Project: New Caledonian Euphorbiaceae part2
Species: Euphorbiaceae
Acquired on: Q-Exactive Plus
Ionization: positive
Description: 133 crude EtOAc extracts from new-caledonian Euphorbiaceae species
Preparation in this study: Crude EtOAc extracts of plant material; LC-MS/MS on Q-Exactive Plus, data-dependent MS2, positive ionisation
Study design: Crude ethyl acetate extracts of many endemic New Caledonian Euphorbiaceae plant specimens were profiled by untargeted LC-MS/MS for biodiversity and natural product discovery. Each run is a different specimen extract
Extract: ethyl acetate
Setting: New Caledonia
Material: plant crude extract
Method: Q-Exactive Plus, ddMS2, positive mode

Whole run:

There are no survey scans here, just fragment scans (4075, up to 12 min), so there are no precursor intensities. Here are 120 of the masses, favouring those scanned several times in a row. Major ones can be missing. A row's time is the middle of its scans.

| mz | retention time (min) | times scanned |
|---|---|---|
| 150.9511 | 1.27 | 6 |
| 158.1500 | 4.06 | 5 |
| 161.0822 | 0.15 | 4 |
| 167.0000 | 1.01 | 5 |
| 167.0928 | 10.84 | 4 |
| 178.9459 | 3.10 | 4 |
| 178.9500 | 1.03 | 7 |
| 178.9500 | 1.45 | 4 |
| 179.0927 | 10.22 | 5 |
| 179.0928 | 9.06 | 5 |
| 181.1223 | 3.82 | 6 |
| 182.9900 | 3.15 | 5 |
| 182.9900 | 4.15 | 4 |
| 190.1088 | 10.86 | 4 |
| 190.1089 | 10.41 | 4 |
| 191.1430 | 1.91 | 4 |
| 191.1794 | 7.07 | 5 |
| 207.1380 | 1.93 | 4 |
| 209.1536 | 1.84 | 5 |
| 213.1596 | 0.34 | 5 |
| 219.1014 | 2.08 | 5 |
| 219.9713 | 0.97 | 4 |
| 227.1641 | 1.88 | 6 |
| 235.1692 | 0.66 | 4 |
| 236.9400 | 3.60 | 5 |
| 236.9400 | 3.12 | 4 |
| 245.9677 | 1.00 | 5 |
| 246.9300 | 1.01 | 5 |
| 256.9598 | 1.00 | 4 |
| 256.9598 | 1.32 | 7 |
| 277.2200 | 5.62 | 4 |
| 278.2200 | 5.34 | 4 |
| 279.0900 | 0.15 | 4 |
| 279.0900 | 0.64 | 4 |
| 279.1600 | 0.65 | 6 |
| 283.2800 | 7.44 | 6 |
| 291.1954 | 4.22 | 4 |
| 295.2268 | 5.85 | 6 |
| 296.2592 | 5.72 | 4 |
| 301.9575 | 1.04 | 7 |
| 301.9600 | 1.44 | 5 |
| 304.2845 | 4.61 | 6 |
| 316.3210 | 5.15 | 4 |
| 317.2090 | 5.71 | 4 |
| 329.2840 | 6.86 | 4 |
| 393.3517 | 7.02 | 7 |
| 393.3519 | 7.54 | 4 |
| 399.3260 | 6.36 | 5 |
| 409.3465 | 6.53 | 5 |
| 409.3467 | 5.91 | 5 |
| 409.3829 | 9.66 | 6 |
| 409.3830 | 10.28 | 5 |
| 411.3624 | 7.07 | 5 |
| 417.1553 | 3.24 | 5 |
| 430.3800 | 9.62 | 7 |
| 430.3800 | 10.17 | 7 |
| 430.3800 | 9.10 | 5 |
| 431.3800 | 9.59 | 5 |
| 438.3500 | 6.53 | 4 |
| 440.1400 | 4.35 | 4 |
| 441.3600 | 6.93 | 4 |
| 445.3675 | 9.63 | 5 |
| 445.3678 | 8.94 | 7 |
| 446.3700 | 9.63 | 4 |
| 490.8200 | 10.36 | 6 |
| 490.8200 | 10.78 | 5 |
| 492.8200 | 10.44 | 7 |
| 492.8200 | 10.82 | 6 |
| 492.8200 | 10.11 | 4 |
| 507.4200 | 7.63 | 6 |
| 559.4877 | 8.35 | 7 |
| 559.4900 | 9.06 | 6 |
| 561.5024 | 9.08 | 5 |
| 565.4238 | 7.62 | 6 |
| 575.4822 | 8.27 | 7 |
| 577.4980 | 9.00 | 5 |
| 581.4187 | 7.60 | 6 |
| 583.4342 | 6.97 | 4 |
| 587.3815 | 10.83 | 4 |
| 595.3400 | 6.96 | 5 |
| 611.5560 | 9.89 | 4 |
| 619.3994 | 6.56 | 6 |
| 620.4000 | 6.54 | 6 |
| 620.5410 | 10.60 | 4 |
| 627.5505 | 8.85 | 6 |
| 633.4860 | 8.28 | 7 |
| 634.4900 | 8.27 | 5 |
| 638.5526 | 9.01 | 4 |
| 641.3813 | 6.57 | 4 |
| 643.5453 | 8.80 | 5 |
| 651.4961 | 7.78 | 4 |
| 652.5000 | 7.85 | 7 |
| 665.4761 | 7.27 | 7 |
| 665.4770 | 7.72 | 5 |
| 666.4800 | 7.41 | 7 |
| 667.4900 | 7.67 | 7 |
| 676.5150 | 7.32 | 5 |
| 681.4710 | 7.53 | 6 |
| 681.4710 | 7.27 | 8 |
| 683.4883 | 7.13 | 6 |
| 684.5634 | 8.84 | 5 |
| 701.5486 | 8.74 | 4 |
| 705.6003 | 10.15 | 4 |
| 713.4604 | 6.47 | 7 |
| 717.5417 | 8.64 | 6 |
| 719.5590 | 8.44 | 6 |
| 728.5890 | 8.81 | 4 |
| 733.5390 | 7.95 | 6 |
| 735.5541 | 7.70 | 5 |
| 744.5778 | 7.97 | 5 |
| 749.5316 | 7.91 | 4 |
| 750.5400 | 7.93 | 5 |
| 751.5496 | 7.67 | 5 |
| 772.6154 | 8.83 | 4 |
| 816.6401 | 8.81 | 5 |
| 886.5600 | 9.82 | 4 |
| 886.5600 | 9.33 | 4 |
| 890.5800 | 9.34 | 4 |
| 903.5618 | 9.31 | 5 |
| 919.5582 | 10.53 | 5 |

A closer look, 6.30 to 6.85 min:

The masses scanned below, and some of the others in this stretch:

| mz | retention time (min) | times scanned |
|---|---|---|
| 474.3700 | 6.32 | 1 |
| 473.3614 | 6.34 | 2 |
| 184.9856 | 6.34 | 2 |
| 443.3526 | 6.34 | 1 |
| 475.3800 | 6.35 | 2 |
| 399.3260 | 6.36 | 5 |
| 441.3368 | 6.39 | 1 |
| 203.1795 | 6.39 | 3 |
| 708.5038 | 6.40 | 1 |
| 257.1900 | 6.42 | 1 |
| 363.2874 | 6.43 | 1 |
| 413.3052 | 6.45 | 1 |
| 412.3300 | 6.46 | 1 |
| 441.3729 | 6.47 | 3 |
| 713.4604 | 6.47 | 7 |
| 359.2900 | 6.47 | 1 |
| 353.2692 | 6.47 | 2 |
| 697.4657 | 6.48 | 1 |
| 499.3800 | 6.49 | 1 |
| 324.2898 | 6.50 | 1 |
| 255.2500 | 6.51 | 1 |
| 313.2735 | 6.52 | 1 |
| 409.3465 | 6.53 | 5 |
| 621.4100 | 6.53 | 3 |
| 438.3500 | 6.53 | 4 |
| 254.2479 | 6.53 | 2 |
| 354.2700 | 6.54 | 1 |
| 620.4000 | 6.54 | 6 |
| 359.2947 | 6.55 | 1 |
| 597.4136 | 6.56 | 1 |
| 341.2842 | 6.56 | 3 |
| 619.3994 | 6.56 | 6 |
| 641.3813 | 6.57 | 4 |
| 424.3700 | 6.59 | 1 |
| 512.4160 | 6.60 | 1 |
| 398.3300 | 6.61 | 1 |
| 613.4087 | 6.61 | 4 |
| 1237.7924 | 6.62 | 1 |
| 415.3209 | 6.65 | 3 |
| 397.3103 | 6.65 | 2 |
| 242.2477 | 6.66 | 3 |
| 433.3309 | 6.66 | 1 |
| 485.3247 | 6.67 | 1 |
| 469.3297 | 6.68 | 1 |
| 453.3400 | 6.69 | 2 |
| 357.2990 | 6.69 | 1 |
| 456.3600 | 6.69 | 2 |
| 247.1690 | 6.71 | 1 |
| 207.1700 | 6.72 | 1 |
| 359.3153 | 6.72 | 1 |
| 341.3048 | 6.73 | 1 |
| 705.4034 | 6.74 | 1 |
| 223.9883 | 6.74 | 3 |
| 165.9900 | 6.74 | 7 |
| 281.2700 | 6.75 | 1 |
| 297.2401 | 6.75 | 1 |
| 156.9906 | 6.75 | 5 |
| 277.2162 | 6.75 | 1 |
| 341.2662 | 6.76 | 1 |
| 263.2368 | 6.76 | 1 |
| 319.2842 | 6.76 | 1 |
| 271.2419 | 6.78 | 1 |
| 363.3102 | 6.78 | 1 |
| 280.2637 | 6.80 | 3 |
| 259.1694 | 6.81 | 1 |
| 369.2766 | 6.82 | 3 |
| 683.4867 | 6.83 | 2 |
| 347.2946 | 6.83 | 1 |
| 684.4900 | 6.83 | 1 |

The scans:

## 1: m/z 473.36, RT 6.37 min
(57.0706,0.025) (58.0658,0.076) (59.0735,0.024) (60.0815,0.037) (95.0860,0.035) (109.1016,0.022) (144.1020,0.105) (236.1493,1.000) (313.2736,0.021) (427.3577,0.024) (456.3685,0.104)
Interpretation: Fragments with one fitting formula: 144.1020 C7H14NO2+, 58.0658 C3H8N+.

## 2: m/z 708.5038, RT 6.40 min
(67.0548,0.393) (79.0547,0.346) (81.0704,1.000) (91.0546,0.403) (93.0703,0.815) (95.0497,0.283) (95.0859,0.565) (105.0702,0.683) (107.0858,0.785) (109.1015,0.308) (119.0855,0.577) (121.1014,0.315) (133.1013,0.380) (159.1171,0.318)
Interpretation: Fragments with one fitting formula: 159.1171 C12H15+, 119.0855 C9H11+, 109.1015 C8H13+, 107.0858 C8H11+, 105.0702 C8H9+, 95.0859 C7H11+, 95.0497 C6H7O+, 93.0703 C7H9+, 91.0546 C7H7+, 81.0704 C6H9+, 79.0547 C6H7+, 67.0548 C5H7+.

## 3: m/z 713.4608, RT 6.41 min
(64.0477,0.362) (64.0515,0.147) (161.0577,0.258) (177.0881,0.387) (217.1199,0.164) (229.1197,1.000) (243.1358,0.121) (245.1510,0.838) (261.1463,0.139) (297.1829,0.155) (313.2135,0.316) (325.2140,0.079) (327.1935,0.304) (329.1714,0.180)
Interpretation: No annotation.

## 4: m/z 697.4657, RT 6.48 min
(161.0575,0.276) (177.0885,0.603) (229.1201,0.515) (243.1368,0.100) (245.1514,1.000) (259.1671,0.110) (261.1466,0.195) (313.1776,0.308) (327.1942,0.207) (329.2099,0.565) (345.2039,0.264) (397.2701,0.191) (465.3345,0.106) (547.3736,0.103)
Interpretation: Unassigned.

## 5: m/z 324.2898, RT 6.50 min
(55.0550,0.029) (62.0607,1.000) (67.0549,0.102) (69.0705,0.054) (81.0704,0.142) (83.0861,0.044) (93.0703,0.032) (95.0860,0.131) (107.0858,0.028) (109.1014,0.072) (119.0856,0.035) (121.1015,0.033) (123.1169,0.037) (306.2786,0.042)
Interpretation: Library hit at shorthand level: NAE 18:2 | C20H37NO2 | [M+H]+. The chain is known only by its carbons and double bonds.
Annotated peaks: 55.0550 C4H7+; 62.0607 C2H8NO+; 67.0549 C5H7+; 69.0705 C5H9+; 81.0704 C6H9+; 83.0861 C6H11+; 93.0703 C7H9+; 95.0860 C7H11+; 107.0858 C8H11+; 109.1014 C8H13+; 119.0856 C9H11+; 123.1169 C9H15+; 306.2786 C20H36NO+

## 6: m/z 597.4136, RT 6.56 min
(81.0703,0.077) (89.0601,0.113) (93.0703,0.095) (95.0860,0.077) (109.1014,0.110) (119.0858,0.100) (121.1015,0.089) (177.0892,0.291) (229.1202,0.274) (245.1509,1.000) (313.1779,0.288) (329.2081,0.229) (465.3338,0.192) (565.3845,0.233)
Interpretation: Fragments with one fitting formula: 119.0858 C9H11+, 109.1014 C8H13+, 95.0860 C7H11+, 93.0703 C7H9+, 89.0601 C4H9O2+, 81.0703 C6H9+.

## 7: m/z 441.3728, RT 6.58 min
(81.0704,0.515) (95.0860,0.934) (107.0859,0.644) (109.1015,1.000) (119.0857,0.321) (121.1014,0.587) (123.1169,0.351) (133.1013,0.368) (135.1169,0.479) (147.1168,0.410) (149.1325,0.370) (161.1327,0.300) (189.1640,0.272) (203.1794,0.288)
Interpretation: C30H48O2, [M+H]+: 22-Hydoxy-2-hopen-1-one or an isomer (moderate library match). C1CC2(C)C(CCC3C4(C)C(=O)C=CC(C)(C)C4CCC32C)C2(C)CCC(C(C)(C)O)C12.
Annotated peaks: 81.0704 C6H9+; 95.0860 C7H11+; 107.0859 C8H11+; 109.1015 C8H13+; 119.0857 C9H11+; 123.1169 C9H15+; 147.1168 C11H15+; 149.1325 C11H17+; 161.1327 C12H17+; 189.1640 C14H21+; 203.1794 C15H23+

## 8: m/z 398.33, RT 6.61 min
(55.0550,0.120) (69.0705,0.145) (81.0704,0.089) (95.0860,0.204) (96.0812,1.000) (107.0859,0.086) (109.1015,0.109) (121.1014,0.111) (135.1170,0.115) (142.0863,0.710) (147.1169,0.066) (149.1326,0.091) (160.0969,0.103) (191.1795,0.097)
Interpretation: Fragments with one fitting formula: 160.0969 C7H14NO3+, 149.1326 C11H17+, 147.1169 C11H15+, 142.0863 C7H12NO2+, 109.1015 C8H13+, 107.0859 C8H11+, 96.0812 C6H10N+, 95.0860 C7H11+, 81.0704 C6H9+, 69.0705 C5H9+, 55.0550 C4H7+.

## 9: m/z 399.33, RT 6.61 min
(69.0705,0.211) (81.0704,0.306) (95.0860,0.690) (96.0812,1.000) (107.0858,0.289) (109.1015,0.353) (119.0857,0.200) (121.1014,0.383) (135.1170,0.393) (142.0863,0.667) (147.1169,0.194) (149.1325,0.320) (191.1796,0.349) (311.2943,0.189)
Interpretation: Tentative composition C23H44NO4+. The selected precursor is its M+1 isotope peak.

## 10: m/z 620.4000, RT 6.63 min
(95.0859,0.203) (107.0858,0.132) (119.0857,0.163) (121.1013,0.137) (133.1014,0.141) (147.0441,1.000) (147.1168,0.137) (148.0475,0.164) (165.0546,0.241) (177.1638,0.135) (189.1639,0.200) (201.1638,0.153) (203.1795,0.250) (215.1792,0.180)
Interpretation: Fragments with one fitting formula: 147.1168 C11H15+, 119.0857 C9H11+, 107.0858 C8H11+, 95.0859 C7H11+.

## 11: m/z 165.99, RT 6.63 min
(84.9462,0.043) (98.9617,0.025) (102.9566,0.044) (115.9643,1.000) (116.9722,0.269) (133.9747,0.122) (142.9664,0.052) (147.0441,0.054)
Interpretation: Likely inorganic or metal-containing ion.

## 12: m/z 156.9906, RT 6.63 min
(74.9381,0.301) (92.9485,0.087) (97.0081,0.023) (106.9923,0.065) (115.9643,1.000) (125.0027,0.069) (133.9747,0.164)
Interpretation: Likely inorganic or metal-containing ion.

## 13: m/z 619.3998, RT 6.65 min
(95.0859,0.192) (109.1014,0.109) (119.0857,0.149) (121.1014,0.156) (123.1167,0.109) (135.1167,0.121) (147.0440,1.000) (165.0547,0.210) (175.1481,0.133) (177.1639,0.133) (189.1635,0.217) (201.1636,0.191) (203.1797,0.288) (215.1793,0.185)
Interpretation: Fragments with one fitting formula: 123.1167 C9H15+, 119.0857 C9H11+, 109.1014 C8H13+, 95.0859 C7H11+.

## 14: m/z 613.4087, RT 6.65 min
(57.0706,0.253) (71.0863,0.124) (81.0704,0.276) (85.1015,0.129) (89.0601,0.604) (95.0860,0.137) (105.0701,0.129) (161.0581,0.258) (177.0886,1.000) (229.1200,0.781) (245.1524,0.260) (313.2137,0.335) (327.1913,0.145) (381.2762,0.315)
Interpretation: Fragments with one fitting formula: 105.0701 C8H9+, 95.0860 C7H11+, 89.0601 C4H9O2+, 85.1015 C6H13+, 81.0704 C6H9+, 71.0863 C5H11+, 57.0706 C4H9+.

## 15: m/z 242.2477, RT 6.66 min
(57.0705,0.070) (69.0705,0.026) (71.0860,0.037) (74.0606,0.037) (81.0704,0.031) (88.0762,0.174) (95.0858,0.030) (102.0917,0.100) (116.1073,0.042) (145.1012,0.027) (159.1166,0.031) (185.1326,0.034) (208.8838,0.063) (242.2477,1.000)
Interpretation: Fragments with one fitting formula: 116.1073 C6H14NO+, 102.0917 C5H12NO+, 88.0762 C4H10NO+, 74.0606 C3H8NO+, 71.0860 C5H11+, 69.0705 C5H9+, 57.0705 C4H9+.

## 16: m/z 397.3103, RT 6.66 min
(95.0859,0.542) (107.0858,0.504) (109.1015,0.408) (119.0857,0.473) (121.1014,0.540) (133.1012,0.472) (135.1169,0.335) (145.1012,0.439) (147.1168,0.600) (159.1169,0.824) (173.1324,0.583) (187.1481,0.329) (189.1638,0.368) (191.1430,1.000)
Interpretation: Fragments with one fitting formula: 173.1324 C13H17+, 159.1169 C12H15+, 147.1168 C11H15+, 145.1012 C11H13+, 119.0857 C9H11+, 109.1015 C8H13+, 107.0858 C8H11+, 95.0859 C7H11+.

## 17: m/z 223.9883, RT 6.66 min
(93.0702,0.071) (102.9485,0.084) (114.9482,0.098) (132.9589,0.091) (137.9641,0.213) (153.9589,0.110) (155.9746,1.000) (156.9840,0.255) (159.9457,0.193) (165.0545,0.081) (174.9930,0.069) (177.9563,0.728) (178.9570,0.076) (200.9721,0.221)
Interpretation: Likely inorganic or metal-containing ion.

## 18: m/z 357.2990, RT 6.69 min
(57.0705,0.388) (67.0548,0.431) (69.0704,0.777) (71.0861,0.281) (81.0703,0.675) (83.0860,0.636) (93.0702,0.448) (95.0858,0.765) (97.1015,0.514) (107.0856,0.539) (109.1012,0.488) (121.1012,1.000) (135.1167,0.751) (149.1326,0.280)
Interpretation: C21H40O4, seen as [M+H]+: MG 18:1.
Annotated peaks: 57.0705 C4H9+; 67.0548 C5H7+; 69.0704 C5H9+; 71.0861 C5H11+; 81.0703 C6H9+; 83.0860 C6H11+; 93.0702 C7H9+; 95.0858 C7H11+; 97.1015 C7H13+; 107.0856 C8H11+; 109.1012 C8H13+; 149.1326 C11H17+

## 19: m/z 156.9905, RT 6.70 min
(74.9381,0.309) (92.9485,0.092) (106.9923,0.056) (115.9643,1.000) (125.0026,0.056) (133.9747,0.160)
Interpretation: Likely inorganic or metal-containing ion.

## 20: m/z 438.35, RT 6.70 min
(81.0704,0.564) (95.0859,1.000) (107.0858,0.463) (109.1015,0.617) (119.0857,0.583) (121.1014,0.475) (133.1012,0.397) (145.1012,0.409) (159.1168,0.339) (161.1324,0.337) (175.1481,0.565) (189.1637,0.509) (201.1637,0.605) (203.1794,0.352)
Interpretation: Fragments with one fitting formula: 161.1324 C12H17+, 159.1168 C12H15+, 145.1012 C11H13+, 119.0857 C9H11+, 109.1015 C8H13+, 107.0858 C8H11+, 95.0859 C7H11+, 81.0704 C6H9+.

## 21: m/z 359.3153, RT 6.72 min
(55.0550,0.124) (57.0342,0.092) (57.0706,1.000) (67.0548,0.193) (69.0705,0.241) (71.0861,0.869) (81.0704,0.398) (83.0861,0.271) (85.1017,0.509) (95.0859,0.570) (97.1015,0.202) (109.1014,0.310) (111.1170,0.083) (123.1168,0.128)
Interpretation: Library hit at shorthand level: MG 18:0 | C21H42O4 | [M+H]+.
Annotated peaks: 55.0550 C4H7+; 57.0342 C3H5O+; 57.0706 C4H9+; 67.0548 C5H7+; 69.0705 C5H9+; 71.0861 C5H11+; 81.0704 C6H9+; 83.0861 C6H11+; 85.1017 C6H13+; 95.0859 C7H11+; 97.1015 C7H13+; 109.1014 C8H13+; 111.1170 C8H15+; 123.1168 C9H15+

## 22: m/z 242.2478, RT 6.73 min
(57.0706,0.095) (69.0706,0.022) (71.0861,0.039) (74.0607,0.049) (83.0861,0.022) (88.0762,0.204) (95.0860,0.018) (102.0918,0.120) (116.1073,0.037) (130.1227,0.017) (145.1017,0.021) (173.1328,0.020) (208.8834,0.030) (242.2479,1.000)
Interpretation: Fragments with one fitting formula: 130.1227 C7H16NO+, 116.1073 C6H14NO+, 102.0918 C5H12NO+, 88.0762 C4H10NO+, 83.0861 C6H11+, 74.0607 C3H8NO+, 71.0861 C5H11+, 69.0706 C5H9+, 57.0706 C4H9+.

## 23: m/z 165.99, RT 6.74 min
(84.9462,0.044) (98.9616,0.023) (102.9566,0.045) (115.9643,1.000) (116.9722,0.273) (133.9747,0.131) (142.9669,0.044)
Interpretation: Likely inorganic or metal-containing ion.

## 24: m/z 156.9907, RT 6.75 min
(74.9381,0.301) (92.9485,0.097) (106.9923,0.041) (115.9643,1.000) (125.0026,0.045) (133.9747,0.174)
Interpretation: Likely inorganic or metal-containing ion.

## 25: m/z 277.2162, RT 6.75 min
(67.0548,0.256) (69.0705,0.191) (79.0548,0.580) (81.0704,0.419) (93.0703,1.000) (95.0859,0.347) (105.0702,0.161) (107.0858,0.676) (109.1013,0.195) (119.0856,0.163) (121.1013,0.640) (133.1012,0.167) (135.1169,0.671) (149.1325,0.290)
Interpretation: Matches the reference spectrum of FA 18:3;O: C18H30O3, ion [M+H-H2O]+. Only the carbons, unsaturation and extra oxygens of the chain are known.
Annotated peaks: 67.0548 C5H7+; 69.0705 C5H9+; 79.0548 C6H7+; 81.0704 C6H9+; 93.0703 C7H9+; 95.0859 C7H11+; 105.0702 C8H9+; 107.0858 C8H11+; 109.1013 C8H13+; 119.0856 C9H11+; 149.1325 C11H17+

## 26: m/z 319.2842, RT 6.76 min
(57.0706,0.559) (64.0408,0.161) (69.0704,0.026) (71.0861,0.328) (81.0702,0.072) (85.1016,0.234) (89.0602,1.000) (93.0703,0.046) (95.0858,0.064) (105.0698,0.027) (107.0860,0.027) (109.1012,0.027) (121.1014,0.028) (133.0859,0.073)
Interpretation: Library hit: Triethylene Glycol Monododecyl Ether; C18H38O4; [M+H]+; CCCCCCCCCCCCOCCOCCOCCO. The spectrum does not place double bonds or branches.
Annotated peaks: 57.0706 C4H9+; 69.0704 C5H9+; 71.0861 C5H11+; 85.1016 C6H13+

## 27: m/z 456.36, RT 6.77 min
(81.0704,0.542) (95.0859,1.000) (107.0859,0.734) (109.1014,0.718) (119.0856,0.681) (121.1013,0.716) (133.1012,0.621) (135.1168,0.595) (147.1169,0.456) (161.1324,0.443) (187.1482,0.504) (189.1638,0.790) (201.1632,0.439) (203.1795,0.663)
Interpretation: Fragments with one fitting formula: 161.1324 C12H17+, 147.1169 C11H15+, 119.0856 C9H11+, 109.1014 C8H13+, 107.0859 C8H11+, 95.0859 C7H11+, 81.0704 C6H9+.

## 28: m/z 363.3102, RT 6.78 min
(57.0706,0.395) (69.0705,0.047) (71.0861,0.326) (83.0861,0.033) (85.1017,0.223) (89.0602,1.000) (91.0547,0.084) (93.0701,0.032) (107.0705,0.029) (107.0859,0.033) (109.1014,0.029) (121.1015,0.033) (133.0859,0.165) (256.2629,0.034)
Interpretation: Tentative: 3,6,9,12-Tetraoxatetracosan-1-ol (C20H42O5, [M+H]+), CCCCCCCCCCCCOCCOCCOCCOCCO, or a close isomer. Chain, branch and double-bond positions are not determined.
Annotated peaks: 57.0706 C4H9+; 69.0705 C5H9+; 71.0861 C5H11+; 83.0861 C6H11+; 85.1017 C6H13+; 107.0705 C4H11O3+

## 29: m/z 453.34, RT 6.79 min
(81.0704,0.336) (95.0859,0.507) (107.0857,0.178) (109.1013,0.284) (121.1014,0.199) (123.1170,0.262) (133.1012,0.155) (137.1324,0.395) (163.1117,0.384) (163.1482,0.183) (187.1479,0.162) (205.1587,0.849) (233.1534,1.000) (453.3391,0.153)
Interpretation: Fragments with one fitting formula: 163.1482 C12H19+, 137.1324 C10H17+, 123.1170 C9H15+, 109.1013 C8H13+, 107.0857 C8H11+, 95.0859 C7H11+, 81.0704 C6H9+.

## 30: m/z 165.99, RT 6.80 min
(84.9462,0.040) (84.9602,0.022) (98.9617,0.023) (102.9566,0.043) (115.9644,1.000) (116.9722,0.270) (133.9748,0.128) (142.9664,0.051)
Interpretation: Likely inorganic or metal-containing ion.

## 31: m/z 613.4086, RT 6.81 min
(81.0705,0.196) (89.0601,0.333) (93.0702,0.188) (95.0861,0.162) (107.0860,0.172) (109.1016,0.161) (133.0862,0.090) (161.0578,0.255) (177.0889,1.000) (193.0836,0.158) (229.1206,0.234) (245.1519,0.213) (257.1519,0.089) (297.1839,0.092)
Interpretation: Fragments with one fitting formula: 109.1016 C8H13+, 107.0860 C8H11+, 95.0861 C7H11+, 93.0702 C7H9+, 89.0601 C4H9O2+, 81.0705 C6H9+.

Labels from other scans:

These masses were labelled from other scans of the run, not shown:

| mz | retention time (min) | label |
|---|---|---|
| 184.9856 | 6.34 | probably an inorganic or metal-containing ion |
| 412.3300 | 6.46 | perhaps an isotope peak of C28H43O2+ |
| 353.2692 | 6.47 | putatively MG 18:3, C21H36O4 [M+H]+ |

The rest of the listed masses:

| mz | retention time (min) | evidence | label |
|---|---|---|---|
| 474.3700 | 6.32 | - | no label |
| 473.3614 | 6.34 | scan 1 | no label |
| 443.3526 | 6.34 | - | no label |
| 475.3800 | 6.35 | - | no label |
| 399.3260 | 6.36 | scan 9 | perhaps an isotope peak of C23H44NO4+ |
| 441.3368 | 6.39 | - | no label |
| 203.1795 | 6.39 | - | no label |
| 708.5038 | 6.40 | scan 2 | no label |
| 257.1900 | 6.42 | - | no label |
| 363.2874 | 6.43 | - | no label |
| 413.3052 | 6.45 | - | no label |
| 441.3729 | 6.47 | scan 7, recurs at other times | tentatively 22-Hydoxy-2-hopen-1-one or an isomer, C30H48O2 [M+H]+ (perhaps background, or a peak's tail) |
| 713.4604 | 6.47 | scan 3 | no label |
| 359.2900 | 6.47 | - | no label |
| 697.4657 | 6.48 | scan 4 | no label |
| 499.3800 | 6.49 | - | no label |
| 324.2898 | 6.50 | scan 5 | putatively NAE 18:2, C20H37NO2 [M+H]+ |
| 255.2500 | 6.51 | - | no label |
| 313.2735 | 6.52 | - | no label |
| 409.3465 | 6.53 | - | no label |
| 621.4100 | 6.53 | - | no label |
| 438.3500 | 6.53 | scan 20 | no label |
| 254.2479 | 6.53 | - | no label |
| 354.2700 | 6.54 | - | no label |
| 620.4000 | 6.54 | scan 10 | no label |
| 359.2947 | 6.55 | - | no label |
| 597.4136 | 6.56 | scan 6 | no label |
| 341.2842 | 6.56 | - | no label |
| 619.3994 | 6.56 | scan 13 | no label |
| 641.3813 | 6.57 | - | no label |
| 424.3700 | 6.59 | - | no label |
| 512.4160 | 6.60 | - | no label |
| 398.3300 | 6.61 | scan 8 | no label |
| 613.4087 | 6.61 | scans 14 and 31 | no label |
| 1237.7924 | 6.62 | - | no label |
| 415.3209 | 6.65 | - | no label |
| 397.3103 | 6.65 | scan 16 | no label |
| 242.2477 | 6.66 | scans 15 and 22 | no label |
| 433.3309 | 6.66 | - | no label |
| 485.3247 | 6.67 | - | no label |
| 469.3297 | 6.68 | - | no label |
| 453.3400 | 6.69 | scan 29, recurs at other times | no label (perhaps background, or a peak's tail) |
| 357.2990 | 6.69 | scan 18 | putatively MG 18:1, C21H40O4 [M+H]+ |
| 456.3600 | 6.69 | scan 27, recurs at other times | no label (perhaps background, or a peak's tail) |
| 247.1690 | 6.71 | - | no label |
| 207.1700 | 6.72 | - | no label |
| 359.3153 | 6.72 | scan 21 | putatively MG 18:0, C21H42O4 [M+H]+ |
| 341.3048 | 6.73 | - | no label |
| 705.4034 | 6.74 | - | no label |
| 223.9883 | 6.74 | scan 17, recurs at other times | probably an inorganic or metal-containing ion (perhaps background, or a peak's tail) |
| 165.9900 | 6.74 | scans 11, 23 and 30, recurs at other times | probably an inorganic or metal-containing ion (perhaps background, or a peak's tail) |
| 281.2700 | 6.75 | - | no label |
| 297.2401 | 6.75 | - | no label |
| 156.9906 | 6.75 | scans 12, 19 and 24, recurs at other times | probably an inorganic or metal-containing ion (perhaps background, or a peak's tail) |
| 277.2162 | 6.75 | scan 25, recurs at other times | putatively FA 18:3;O, C18H30O3 [M+H-H2O]+ (perhaps background, or a peak's tail) |
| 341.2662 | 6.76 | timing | probably [M+Na]+ of the molecule that gives 319.2842 (putatively Triethylene Glycol Monododecyl Ether or an isomer), usually a lab contaminant |
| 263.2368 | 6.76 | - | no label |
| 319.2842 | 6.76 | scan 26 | putatively Triethylene Glycol Monododecyl Ether or an isomer, C18H38O4 [M+H]+, usually a lab contaminant |
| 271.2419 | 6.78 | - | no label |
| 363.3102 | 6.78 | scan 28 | tentatively 3,6,9,12-Tetraoxatetracosan-1-ol or an isomer, C20H42O5 [M+H]+, usually a lab contaminant |
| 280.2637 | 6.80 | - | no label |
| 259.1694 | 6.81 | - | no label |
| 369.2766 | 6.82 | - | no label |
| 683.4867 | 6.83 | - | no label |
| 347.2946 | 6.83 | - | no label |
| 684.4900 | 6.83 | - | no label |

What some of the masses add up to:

- At 6.76 min, 2 masses probably come from one molecule, putatively Triethylene Glycol Monododecyl Ether or an isomer (C18H38O4), usually a lab contaminant: 319.2842 [M+H]+ and 341.2662 [M+Na]+.